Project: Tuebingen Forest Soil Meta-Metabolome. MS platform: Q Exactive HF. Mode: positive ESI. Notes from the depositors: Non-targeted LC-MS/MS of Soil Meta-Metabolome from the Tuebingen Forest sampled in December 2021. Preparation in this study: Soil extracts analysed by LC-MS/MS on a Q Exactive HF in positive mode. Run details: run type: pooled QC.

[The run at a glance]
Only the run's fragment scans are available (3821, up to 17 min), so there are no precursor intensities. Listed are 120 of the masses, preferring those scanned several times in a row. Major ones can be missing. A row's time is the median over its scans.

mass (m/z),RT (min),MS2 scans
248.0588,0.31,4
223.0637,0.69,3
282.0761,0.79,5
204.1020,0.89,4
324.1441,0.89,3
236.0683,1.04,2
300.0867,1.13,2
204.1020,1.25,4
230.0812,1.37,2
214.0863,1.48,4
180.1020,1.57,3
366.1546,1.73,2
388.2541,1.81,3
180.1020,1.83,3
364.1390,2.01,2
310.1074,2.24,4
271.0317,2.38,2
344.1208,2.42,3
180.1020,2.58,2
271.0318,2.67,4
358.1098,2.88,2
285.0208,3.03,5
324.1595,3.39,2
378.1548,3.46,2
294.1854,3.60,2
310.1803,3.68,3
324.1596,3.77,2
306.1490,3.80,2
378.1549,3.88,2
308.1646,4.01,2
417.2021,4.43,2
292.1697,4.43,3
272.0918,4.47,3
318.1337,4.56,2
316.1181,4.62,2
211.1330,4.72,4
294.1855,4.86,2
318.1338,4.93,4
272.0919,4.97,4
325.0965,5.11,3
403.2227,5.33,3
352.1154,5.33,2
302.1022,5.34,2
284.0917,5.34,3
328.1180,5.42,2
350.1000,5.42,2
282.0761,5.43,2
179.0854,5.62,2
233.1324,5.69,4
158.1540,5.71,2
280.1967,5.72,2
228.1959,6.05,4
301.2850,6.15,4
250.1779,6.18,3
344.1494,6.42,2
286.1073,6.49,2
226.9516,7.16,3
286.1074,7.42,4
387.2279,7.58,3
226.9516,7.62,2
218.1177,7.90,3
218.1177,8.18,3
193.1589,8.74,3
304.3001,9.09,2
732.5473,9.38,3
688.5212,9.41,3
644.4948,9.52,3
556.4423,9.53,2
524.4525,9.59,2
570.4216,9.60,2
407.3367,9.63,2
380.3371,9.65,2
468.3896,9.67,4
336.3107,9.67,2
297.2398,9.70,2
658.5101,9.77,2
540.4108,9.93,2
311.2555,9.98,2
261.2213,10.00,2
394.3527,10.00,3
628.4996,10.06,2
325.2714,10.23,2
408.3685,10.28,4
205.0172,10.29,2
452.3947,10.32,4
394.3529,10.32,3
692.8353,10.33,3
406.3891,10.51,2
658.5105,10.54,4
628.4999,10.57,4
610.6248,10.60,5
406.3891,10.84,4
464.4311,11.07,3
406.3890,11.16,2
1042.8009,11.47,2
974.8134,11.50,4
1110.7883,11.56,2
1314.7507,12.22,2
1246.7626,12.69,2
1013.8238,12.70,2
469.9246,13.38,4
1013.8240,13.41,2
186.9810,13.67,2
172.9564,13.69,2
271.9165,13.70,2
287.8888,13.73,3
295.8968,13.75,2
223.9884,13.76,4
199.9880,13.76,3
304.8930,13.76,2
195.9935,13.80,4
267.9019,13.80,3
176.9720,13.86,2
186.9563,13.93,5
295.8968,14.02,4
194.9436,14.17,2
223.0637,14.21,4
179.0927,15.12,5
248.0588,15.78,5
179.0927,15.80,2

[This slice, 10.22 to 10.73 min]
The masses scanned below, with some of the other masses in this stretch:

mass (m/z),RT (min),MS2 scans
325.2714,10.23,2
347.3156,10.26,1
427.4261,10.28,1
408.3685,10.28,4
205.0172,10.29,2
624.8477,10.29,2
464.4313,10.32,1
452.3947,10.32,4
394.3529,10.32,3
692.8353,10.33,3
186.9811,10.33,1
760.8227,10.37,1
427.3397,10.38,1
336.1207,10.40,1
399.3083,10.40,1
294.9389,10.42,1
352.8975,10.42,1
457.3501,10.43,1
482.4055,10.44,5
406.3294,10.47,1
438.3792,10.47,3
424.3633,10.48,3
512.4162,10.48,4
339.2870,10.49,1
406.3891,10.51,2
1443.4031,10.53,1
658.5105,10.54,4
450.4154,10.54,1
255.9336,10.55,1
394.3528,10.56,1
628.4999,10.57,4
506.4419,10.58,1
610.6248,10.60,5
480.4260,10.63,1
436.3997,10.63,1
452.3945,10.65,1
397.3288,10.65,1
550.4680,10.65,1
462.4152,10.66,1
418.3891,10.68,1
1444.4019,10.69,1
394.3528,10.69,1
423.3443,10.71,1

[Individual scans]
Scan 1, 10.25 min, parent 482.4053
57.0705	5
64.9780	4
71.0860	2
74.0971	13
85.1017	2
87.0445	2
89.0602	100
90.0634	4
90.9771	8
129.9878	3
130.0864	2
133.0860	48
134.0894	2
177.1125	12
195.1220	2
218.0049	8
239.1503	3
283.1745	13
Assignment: C25H56NO7+; most likely C25H52O7 as [M+NH4]+. No structure assigned. Class: Organooxygen compounds.
Structure candidates for C25H52O7 [M+NH4]+, most likely first: CCCCCCCCCCCCCOCCOCCOCCOCCOCCOCCO 0.21; CCCCCCCCCCCC(C)OCCOCCOCCOCCOCCOCCO (in silico) 0.12; CC(C)CCCCCCCCCCOCCOCCOCCOCCOCCOCCO 0.03; other 0.64
Peak formulas, by exact mass: 57.0705 C4H9+

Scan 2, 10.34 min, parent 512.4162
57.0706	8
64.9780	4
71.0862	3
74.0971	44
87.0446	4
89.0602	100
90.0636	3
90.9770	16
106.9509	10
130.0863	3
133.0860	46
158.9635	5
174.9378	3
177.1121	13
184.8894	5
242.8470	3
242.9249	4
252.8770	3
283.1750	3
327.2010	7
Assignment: Ion formula C26H58NO8+; adduct and structure open. Class: Organooxygen compounds.
Peak formulas, by exact mass: 57.0706 C4H9+; 87.0446 C4H7O2+; 89.0602 C4H9O2+; 133.0860 C6H13O3+; 177.1121 C8H17O4+; 327.2010 C14H31O8+

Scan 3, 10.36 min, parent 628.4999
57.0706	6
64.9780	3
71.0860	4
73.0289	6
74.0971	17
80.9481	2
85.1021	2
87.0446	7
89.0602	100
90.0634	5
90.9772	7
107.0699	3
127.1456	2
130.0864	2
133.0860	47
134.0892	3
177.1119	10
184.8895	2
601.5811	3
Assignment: Tentatively CCCCCCCCCCCCCCOCCOCCOCCOCCOCCOCCOCCOCCOCCO or a related isomer (C32H66O10, [M+NH4]+).
Peak formulas, by exact mass: 57.0706 C4H9+; 71.0860 C5H11+; 73.0289 C3H5O2+; 87.0446 C4H7O2+; 89.0602 C4H9O2+; 133.0860 C6H13O3+; 177.1119 C8H17O4+

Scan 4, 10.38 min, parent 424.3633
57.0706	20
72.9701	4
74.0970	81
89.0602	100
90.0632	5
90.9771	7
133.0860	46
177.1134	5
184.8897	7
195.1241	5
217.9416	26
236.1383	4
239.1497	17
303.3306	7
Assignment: Ion formula C22H50NO6+; adduct and structure open.
Peak formulas, by exact mass: 57.0706 C4H9+; 239.1497 C10H23O6+

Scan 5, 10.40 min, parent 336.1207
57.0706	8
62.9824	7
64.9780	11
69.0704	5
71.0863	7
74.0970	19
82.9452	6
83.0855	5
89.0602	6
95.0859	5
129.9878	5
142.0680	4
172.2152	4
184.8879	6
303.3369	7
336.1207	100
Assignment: Likely Coumarin 314, CCOC(=O)c1cc2cc3c4c(c2oc1=O)CCCN4CCC3 (C18H19NO4, [M+Na]+). Class: Coumarins and derivatives. Another ion of the same compound would help confirm this.
Peak formulas, by exact mass: 57.0706 C4H9+; 69.0704 C5H9+; 71.0863 C5H11+; 74.0970 C4H12N+; 83.0855 C6H11+; 95.0859 C7H11+; 336.1207 C18H19NNaO4+ precursor

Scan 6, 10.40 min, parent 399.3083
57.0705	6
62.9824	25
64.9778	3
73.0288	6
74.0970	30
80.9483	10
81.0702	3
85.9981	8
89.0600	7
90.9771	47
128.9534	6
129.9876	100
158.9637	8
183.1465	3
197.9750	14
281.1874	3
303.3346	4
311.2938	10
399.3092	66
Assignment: Ion formula C21H44NaO5+; adduct and structure open. Another ion of the same compound would help confirm this.

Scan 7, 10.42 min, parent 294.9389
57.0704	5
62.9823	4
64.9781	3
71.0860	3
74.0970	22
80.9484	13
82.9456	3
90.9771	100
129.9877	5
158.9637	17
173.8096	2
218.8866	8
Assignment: Reads as salt cluster ion.

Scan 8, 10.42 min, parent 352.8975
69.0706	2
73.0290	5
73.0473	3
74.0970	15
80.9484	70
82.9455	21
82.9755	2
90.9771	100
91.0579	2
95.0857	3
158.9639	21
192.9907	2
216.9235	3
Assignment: Reads as inorganic or metal-containing ion.

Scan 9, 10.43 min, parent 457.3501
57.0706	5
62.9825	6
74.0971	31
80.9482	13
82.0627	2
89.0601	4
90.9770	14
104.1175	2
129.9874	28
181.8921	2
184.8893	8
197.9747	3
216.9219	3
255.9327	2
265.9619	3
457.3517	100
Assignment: Ion formula C24H50NaO6+; adduct and structure open. Another ion of the same compound would help confirm this.

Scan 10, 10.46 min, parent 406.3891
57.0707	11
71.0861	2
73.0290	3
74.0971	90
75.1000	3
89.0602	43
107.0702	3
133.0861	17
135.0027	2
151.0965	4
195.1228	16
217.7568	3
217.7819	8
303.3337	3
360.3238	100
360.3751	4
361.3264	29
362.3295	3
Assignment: Best ion formula, uncertain: C23H52NO4+.
Peak formulas, by exact mass: 57.0707 C4H9+; 151.0965 C6H15O4+

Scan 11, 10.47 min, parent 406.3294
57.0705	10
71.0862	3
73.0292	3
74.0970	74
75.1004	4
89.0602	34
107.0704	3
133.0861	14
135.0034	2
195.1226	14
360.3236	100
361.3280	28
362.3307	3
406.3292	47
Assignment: Best ion formula, uncertain: C23H45NNaO3+.
Peak formulas, by exact mass: 57.0705 C4H9+; 74.0970 C4H12N+; 360.3236 C22H43NNaO+ (loss of CH2O2); 406.3292 C23H45NNaO3+ precursor

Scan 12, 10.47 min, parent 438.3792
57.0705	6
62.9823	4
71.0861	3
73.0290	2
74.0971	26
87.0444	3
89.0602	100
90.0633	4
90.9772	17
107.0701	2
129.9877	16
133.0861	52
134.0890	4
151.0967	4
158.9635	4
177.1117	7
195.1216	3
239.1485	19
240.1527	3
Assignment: Ion formula C23H52NO6+; adduct and structure open. Class: Organooxygen compounds.
Peak formulas, by exact mass: 57.0705 C4H9+; 239.1485 C10H23O6+

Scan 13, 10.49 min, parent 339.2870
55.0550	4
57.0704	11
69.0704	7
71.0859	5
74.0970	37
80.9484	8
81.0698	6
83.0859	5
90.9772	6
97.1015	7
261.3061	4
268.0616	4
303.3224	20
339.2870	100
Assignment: Low-mass fragments fit 97.1015 C7H13+, 83.0859 C6H11+, 81.0698 C6H9+, 71.0859 C5H11+, 69.0704 C5H9+, 57.0704 C4H9+.

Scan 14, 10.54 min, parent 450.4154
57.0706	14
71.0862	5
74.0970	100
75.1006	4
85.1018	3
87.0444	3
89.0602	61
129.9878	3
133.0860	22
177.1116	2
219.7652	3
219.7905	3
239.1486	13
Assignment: Best ion formula, uncertain: C25H56NO5+.
Peak formulas, by exact mass: 57.0706 C4H9+; 71.0862 C5H11+

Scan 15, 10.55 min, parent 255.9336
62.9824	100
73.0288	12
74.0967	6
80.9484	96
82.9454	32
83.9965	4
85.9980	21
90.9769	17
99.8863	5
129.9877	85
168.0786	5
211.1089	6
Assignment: Reads as inorganic or metal-containing ion.

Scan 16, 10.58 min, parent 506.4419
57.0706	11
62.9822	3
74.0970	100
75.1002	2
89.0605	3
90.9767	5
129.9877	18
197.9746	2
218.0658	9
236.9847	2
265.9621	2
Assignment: Best ion formula, uncertain: C28H60NO6+. This scan alone may not settle the call.
Peak formulas, by exact mass: 57.0706 C4H9+

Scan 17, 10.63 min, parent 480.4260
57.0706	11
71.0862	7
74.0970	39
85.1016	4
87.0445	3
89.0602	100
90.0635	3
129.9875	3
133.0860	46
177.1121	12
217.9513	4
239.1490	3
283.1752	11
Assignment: Ion formula C26H58NO6+; adduct and structure open. Class: Organooxygen compounds.
Peak formulas, by exact mass: 57.0706 C4H9+; 71.0862 C5H11+

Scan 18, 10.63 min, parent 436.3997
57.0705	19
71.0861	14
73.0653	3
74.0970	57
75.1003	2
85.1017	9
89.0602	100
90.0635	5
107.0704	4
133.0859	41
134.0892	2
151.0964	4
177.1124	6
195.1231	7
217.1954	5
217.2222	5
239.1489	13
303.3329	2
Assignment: Ion formula C24H54NO5+; adduct and structure open. Class: Organooxygen compounds.
Peak formulas, by exact mass: 57.0705 C4H9+; 71.0861 C5H11+; 85.1017 C6H13+; 195.1231 C8H19O5+; 217.1954 C16H25+

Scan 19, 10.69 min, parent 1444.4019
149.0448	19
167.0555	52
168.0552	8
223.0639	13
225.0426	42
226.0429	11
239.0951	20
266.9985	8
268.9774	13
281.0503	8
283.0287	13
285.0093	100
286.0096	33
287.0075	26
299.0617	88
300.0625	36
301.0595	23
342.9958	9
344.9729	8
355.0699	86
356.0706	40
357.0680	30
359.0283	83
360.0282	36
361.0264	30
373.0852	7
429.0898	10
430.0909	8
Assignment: Reads as siloxane background ion.

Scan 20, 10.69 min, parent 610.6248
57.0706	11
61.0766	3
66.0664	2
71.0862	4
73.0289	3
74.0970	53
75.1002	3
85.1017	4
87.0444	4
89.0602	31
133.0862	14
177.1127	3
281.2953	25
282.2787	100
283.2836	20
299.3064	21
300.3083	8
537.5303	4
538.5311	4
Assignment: Low-mass fragments fit 133.0862 C6H13O3+, 89.0602 C4H9O2+.

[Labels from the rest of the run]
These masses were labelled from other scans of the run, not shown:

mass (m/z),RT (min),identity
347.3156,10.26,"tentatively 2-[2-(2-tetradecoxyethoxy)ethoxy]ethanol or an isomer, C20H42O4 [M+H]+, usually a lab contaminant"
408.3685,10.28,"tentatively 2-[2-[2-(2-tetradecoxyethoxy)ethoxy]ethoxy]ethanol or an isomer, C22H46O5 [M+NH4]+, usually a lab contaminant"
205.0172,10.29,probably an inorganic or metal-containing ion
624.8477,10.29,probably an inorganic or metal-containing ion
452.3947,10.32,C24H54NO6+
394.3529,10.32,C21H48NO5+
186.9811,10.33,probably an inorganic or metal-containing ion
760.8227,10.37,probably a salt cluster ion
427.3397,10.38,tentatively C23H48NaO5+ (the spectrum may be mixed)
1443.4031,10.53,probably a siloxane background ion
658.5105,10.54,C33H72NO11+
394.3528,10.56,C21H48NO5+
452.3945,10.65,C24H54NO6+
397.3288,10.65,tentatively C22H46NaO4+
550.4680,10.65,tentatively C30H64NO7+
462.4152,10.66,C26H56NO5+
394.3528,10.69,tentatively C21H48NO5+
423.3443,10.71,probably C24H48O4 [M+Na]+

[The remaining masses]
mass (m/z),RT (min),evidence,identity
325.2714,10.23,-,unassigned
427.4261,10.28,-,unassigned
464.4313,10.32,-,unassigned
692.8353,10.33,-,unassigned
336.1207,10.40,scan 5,"likely Coumarin 314, C18H19NO4 [M+Na]+, usually a lab contaminant"
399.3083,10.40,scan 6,probably C21H44NaO5+
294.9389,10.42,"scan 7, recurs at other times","probably a salt cluster ion (perhaps background, or a peak's tail)"
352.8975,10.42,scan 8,probably an inorganic or metal-containing ion
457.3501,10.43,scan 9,probably C24H50NaO6+
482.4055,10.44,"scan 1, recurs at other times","probably C25H52O7 [M+NH4]+ (perhaps background, or a peak's tail)"
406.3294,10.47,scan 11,tentatively C23H45NNaO3+
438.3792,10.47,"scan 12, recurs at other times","C23H52NO6+ (perhaps background, or a peak's tail)"
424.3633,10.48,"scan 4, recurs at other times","C22H50NO6+ (perhaps background, or a peak's tail)"
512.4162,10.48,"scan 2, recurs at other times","C26H58NO8+ (perhaps background, or a peak's tail)"
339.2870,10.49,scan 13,unassigned
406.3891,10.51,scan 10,tentatively C23H52NO4+
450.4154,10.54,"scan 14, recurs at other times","tentatively C25H56NO5+ (perhaps background, or a peak's tail)"
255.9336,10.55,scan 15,probably an inorganic or metal-containing ion
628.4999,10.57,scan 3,"tentatively CCCCCCCCCCCCCCOCCOCCOCCOCCOCCOCCOCCOCCOCCO or an isomer, C32H66O10 [M+NH4]+, usually a lab contaminant"
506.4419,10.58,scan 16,tentatively C28H60NO6+
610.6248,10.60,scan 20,unassigned
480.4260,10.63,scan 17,C26H58NO6+
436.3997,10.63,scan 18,C24H54NO5+
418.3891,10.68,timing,probably [M+NH4]+ of the molecule that gives 423.3443 (C24H48O4)
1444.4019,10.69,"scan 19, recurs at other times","probably a siloxane background ion (perhaps background, or a peak's tail)"

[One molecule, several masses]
- At 10.71 min, 2 masses probably come from one molecule, C24H48O4: 423.3443 [M+Na]+ and 418.3891 [M+NH4]+.